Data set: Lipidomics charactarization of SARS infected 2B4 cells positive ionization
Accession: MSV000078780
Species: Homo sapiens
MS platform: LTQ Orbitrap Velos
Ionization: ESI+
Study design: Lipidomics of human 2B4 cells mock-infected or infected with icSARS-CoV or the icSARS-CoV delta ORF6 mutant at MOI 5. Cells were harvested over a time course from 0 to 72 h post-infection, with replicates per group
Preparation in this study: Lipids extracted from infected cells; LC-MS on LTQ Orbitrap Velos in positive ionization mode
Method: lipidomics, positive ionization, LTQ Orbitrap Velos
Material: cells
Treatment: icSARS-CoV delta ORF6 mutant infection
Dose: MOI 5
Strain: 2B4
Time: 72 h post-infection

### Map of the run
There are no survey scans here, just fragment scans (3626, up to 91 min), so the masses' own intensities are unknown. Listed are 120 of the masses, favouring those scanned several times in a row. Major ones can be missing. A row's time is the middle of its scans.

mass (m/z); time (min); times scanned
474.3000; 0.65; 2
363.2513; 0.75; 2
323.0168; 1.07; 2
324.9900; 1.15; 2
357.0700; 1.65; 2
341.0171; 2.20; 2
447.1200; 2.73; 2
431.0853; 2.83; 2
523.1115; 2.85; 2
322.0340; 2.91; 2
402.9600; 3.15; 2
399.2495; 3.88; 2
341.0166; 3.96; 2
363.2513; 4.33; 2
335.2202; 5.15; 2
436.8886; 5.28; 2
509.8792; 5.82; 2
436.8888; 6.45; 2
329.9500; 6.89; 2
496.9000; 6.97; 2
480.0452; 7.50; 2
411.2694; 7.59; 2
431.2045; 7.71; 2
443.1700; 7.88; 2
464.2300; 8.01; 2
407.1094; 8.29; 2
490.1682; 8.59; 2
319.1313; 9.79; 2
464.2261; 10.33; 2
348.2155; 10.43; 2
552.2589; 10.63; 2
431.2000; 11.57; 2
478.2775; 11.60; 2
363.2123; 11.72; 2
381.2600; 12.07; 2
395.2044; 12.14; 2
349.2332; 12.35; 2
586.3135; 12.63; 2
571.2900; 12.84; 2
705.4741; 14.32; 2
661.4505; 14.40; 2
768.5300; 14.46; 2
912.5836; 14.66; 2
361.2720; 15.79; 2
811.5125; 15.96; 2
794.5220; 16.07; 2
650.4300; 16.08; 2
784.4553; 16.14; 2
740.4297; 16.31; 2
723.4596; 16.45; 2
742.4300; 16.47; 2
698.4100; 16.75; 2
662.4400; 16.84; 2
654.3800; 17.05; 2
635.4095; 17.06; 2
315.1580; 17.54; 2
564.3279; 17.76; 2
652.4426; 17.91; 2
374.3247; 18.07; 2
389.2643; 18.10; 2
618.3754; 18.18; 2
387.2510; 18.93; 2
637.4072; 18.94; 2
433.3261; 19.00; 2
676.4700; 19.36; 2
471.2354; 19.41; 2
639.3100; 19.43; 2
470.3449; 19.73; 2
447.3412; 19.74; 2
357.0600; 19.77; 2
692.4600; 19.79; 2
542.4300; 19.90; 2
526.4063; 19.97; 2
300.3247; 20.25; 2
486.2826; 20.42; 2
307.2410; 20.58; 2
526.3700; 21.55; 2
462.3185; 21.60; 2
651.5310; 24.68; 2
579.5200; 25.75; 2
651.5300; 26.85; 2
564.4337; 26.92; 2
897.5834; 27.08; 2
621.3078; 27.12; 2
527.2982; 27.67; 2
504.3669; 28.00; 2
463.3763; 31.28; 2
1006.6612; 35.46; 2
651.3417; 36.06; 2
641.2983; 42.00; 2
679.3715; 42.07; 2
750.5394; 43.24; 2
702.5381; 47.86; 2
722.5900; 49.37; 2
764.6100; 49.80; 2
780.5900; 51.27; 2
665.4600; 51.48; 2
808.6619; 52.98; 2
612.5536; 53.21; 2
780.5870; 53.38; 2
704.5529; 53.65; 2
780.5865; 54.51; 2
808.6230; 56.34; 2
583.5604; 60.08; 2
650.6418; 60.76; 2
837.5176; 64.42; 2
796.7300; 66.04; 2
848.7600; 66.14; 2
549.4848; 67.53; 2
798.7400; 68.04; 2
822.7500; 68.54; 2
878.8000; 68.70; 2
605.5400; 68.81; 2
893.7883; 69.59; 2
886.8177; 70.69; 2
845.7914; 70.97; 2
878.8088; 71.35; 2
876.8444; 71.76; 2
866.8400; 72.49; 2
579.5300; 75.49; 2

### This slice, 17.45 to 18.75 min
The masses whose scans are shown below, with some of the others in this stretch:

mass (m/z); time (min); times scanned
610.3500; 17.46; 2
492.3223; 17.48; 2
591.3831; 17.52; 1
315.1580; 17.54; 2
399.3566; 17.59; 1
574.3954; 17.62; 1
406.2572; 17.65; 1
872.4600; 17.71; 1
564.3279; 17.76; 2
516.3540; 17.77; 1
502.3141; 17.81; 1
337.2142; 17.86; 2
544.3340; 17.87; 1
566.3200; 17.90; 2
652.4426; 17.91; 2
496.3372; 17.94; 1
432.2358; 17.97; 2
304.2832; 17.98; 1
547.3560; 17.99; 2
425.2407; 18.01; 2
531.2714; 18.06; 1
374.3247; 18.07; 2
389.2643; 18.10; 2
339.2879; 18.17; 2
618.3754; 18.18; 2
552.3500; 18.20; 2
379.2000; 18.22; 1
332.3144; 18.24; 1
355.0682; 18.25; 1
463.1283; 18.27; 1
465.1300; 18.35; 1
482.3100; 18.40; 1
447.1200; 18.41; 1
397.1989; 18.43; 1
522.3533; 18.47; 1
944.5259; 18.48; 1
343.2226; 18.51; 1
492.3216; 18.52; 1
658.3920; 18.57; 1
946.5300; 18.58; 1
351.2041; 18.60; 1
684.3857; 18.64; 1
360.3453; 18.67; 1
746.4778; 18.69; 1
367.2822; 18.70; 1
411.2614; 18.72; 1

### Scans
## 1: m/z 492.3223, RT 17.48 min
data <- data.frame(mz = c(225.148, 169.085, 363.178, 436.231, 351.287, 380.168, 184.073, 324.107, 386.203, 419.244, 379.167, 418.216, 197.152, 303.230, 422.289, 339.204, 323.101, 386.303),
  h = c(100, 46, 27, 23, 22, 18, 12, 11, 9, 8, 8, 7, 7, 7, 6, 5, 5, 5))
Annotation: Tentative composition C28H47NO4P+. This scan alone may not settle the call.

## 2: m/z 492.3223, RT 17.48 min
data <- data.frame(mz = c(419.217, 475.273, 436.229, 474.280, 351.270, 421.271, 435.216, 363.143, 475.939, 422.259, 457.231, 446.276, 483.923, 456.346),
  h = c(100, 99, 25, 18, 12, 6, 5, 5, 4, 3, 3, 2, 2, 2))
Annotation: Tentative composition C28H47NO4P+. This scan alone may not settle the call. Some main peaks are unassigned, so the spectrum may be mixed.

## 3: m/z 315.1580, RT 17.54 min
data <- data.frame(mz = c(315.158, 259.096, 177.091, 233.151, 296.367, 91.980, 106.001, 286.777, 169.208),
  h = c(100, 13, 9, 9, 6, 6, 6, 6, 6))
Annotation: Tentative composition C19H23O4+. This scan alone may not settle the call.

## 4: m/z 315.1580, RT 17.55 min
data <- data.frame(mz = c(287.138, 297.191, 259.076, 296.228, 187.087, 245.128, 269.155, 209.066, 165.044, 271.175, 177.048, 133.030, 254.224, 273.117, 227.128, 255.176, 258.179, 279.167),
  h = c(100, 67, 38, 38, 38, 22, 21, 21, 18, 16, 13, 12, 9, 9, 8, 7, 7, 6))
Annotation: Tentative composition C19H23O4+. This scan alone may not settle the call.

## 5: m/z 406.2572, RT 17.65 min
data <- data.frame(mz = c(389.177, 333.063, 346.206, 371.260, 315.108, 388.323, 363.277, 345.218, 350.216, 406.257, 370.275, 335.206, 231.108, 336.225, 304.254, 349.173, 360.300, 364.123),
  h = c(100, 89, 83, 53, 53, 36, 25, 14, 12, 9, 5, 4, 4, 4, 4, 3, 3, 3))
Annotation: Tentative composition C23H36NO5+. This scan alone may not settle the call. Some main peaks are unassigned, so the spectrum may be mixed.

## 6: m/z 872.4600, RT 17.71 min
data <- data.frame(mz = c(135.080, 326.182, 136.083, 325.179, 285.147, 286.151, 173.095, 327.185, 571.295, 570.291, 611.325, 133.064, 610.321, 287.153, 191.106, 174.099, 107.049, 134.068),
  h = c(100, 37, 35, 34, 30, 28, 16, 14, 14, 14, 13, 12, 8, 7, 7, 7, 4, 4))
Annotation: Tentative composition C54H64NO9+. What was isolated is the M+2 isotope of that ion.

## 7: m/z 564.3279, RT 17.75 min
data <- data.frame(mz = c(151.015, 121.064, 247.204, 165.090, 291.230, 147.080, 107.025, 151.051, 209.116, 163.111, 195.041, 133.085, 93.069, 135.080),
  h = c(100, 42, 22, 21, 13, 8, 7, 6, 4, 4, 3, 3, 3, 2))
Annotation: Ranked ion formulas (unconfirmed): C27H51NO9P+, score 0.42. Fragments with one fitting formula: 121.064 C8H9O+.

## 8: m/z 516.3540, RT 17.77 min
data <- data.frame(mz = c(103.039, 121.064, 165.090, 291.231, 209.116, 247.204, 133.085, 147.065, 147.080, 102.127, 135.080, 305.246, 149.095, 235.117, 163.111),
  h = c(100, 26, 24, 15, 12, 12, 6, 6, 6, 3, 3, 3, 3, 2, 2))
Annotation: Ranked ion formulas (unconfirmed): C26H51N3O5P+, score 0.09. Fragments with one fitting formula: 147.065 C6H11O4+, 133.085 C6H13O3+, 121.064 C8H9O+, 103.039 C4H7O3+.

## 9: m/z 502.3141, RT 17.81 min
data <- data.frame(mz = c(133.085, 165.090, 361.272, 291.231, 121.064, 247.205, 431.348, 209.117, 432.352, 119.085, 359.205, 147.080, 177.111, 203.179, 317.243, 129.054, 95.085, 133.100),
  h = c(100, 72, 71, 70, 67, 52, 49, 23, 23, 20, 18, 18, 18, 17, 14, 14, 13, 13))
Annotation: Ranked ion formulas (unconfirmed): C29H44NO6+, score 0.80. If C29H44NO6+: fragments: 361.272 C23H37O3+, 291.231 C19H31O2+, 247.205 C17H27O+, 209.117 C12H17O3+, 203.179 C15H23+, 165.090 C10H13O2+, 147.080 C10H11O+, 133.100 C10H13+, 129.054 C6H9O3+, 121.064 C8H9O+, 119.085 C9H11+, 95.085 C7H11+.

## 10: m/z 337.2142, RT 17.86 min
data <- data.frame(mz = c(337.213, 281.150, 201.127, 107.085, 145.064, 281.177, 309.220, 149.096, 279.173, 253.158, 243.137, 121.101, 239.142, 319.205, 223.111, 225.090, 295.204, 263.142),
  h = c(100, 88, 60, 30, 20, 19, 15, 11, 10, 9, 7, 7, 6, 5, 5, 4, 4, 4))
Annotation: Neutral losses: CO to 309.220. Fragments with one fitting formula: 149.096 C10H13O+, 121.101 C9H13+, 107.085 C8H11+.

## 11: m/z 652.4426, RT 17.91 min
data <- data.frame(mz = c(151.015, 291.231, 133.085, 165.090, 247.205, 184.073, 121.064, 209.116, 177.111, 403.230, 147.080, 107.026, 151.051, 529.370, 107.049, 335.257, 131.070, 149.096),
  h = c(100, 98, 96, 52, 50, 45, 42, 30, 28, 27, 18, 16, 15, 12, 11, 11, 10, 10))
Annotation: Fragments with one fitting formula: 149.096 C10H13O+, 133.085 C6H13O3+, 131.070 C6H11O3+, 121.064 C8H9O+, 107.049 C7H7O+.

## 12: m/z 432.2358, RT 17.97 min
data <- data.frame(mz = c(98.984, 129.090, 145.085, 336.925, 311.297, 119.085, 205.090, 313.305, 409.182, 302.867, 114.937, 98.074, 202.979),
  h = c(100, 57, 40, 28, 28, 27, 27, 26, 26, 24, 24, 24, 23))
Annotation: Tentative composition C24H34NO6+. This scan alone may not settle the call.

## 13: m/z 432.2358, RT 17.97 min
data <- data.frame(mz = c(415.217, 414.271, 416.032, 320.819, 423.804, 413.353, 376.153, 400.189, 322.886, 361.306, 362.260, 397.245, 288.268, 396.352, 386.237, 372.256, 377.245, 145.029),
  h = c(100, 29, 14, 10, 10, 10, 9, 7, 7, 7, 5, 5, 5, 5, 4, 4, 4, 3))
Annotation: Tentative composition C24H34NO6+. This scan alone may not settle the call. Some main peaks are unassigned, so the spectrum may be mixed.

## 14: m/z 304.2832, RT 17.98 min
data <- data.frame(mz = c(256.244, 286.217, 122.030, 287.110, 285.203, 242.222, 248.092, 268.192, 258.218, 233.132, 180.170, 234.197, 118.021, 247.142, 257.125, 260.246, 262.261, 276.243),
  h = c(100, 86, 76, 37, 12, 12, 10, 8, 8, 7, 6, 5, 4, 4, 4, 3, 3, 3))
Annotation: Tentative composition C17H38NO3+. This scan alone may not settle the call. Some main peaks are unassigned, so the spectrum may be mixed.

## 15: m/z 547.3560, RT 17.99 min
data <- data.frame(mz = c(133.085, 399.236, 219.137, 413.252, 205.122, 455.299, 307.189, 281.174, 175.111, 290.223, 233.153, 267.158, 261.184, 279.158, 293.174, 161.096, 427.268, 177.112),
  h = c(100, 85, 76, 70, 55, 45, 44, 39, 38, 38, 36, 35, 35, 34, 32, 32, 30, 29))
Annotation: Ranked ion formulas (unconfirmed): C27H51N2O9+, score 0.50. Top candidate: [M+NH4]+ of C27H47NO9. If C27H51N2O9+: peaks explained: 455.299 C25H43O7+, 427.268 C23H39O7+, 413.252 C22H37O7+, 399.236 C21H35O7+, 293.174 C17H25O4+, 281.174 C16H25O4+, 279.158 C16H23O4+, 267.158 C15H23O4+, 261.184 C17H25O2+, 233.153 C15H21O2+, 219.137 C14H19O2+, 205.122 C13H17O2+, 177.112 C8H17O4+, 175.111 C12H15O+, 161.096 C11H13O+, 133.085 C6H13O3+.

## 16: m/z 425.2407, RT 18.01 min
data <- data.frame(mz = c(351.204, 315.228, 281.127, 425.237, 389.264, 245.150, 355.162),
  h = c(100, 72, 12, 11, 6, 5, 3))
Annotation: Ranked ion formulas (unconfirmed): C21H39NaO5P+, score 0.18.

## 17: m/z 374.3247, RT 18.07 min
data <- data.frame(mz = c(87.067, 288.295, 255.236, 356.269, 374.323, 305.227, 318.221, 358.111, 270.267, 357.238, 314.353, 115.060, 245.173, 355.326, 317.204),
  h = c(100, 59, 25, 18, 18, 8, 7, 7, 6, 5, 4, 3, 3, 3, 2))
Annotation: Tentative composition C21H44NO4+. This scan alone may not settle the call.

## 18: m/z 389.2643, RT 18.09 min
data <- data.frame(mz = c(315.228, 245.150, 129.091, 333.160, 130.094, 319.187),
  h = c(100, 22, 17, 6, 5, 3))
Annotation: Ranked ion formulas (unconfirmed): C22H38NaO4+, score 0.18. Fragments with one fitting formula: 129.091 C7H13O2+.

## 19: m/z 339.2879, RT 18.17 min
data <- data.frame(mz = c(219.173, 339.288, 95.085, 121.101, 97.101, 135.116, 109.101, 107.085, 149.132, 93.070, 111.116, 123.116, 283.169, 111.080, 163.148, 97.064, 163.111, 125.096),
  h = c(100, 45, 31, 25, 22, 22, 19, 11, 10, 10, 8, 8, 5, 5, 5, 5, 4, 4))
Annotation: Ion formula C21H39O3+; adduct and structure open.
Fragment ions:
93.070 = C7H9+
95.085 = C7H11+
97.064 = C6H9O+
97.101 = C7H13+
107.085 = C8H11+
109.101 = C8H13+
111.080 = C7H11O+
111.116 = C8H15+
121.101 = C9H13+
123.116 = C9H15+
135.116 = C10H15+
149.132 = C11H17+
163.111 = C11H15O+
163.148 = C12H19+
339.288 = C21H39O3+ (precursor)

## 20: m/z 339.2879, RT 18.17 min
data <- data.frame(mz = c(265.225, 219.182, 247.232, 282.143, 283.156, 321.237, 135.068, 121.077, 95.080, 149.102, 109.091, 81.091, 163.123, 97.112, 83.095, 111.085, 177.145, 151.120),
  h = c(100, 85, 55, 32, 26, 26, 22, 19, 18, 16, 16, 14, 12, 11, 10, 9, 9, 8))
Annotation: Ion formula C21H39O3+; adduct and structure open. This scan alone may not settle the call. Some main peaks are unassigned, so the spectrum may be mixed.

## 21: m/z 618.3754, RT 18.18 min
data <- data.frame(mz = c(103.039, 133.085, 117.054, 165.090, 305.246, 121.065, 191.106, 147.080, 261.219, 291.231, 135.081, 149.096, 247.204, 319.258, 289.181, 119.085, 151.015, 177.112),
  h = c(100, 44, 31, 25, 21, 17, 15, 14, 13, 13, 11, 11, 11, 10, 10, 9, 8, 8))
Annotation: Fragments with one fitting formula: 149.096 C10H13O+, 133.085 C6H13O3+, 121.065 C8H9O+, 119.085 C9H11+, 117.054 C5H9O3+, 103.039 C4H7O3+.

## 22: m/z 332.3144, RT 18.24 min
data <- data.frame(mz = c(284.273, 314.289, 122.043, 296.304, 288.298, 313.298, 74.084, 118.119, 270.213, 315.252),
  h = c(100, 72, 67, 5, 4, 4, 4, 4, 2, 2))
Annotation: Tentative composition C19H42NO3+. This scan alone may not settle the call.

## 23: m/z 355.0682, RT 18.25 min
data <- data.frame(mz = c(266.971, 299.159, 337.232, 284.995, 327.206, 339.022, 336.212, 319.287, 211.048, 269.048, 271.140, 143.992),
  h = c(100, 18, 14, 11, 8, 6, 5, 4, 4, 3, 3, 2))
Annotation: Likely siloxane background ion. This scan alone may not settle the call.

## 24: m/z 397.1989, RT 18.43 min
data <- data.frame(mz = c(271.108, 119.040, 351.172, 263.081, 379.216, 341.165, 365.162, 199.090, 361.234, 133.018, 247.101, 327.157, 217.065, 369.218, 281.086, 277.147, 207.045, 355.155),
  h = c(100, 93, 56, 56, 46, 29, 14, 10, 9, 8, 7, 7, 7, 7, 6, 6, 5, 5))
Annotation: Ion formula C24H29O5+; adduct and structure open. This scan alone may not settle the call. Some main peaks are unassigned, so the spectrum may be mixed.

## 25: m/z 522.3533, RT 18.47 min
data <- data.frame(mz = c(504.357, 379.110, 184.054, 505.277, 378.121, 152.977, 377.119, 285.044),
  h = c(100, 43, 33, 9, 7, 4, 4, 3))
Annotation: Tentative composition C26H53NO7P+. This scan alone may not settle the call. Some main peaks are unassigned, so the spectrum may be mixed.

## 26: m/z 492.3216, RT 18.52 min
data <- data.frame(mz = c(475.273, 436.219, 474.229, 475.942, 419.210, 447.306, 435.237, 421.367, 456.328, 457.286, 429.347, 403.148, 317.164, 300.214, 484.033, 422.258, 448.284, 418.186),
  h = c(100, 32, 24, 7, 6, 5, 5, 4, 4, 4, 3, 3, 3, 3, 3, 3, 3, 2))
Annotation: Tentative composition C28H47NO4P+. This ion alone may not settle the call. Some main peaks are unassigned, so the spectrum may be mixed.

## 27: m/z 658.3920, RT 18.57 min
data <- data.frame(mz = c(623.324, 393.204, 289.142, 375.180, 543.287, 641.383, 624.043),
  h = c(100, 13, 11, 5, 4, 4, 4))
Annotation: Ion formula C37H56NO9+; adduct and structure open. This scan alone may not settle the call. Some main peaks are unassigned, so the spectrum may be mixed.

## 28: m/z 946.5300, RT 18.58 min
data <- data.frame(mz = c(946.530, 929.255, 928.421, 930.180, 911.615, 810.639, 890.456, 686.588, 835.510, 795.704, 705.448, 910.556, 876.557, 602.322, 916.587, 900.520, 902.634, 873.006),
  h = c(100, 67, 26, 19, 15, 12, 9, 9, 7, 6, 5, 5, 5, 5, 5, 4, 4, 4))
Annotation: Tentative composition C47H80NO18+. This scan alone may not settle the call. Some main peaks are unassigned, so the spectrum may be mixed.

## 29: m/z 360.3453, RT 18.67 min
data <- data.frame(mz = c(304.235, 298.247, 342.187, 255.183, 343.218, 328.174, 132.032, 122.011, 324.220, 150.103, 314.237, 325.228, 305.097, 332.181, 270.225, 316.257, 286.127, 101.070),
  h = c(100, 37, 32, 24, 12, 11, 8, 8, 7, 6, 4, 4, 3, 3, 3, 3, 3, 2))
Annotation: Tentative composition C21H46NO3+. This scan alone may not settle the call. Some main peaks are unassigned, so the spectrum may be mixed.

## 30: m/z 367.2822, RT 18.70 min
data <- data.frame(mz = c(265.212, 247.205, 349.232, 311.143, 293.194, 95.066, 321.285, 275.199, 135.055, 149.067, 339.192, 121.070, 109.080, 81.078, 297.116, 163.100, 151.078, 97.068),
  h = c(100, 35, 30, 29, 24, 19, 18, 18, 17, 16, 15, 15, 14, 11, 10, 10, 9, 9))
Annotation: Tentative composition C22H39O4+. Some main peaks are unassigned, so the spectrum may be mixed.

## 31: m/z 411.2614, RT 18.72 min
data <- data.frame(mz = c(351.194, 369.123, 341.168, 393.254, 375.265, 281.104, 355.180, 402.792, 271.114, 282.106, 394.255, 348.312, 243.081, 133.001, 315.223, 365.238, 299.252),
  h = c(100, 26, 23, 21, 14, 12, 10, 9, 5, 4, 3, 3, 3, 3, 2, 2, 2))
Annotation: Ranked ion formulas (unconfirmed): C25H35N2O3+, score 0.37.

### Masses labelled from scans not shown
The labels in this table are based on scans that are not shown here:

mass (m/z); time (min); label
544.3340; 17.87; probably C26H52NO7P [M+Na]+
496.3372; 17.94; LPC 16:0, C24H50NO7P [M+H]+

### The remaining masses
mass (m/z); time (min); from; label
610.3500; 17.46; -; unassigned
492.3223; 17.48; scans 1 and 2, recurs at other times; tentatively C28H47NO4P+ (perhaps background, or a peak's tail)
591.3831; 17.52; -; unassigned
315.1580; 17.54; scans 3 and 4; tentatively C19H23O4+
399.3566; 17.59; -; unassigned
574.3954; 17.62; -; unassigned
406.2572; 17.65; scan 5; tentatively C23H36NO5+ (the spectrum may be mixed)
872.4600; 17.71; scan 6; perhaps an isotope peak of C54H64NO9+
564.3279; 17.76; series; likely an ethoxylated polymer, one of a series 44.026 Da apart in neutral mass
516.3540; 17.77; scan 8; unassigned
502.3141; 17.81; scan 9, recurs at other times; unassigned (perhaps background, or a peak's tail)
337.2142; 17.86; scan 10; unassigned
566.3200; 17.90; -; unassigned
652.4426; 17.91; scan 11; unassigned
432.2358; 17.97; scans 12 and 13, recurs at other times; tentatively C24H34NO6+ (perhaps background, or a peak's tail)
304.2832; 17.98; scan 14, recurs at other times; tentatively C17H38NO3+ (the spectrum may be mixed) (perhaps background, or a peak's tail)
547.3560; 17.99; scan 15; unassigned
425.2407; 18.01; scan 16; unassigned
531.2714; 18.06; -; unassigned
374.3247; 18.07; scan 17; tentatively C21H44NO4+
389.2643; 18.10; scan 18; unassigned
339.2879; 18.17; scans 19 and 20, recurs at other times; C21H39O3+ (perhaps background, or a peak's tail)
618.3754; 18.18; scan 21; unassigned
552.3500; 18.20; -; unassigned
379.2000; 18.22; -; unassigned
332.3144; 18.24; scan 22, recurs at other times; tentatively C19H42NO3+ (perhaps background, or a peak's tail)
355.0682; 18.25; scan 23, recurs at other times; probably a siloxane background ion (perhaps background, or a peak's tail)
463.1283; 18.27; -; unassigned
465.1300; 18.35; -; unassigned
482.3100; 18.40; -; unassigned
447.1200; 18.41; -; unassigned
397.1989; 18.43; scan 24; probably C24H29O5+ (the spectrum may be mixed)
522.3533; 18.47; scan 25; tentatively C26H53NO7P+ (the spectrum may be mixed)
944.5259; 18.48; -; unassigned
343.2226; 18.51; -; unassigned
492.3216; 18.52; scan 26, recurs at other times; tentatively C28H47NO4P+ (the spectrum may be mixed) (perhaps background, or a peak's tail)
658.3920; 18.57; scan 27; probably C37H56NO9+ (the spectrum may be mixed)
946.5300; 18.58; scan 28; tentatively C47H80NO18+ (the spectrum may be mixed)
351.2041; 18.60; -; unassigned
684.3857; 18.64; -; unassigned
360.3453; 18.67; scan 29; tentatively C21H46NO3+ (the spectrum may be mixed)
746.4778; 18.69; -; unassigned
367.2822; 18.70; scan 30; tentatively C22H39O4+ (the spectrum may be mixed)
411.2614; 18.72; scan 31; unassigned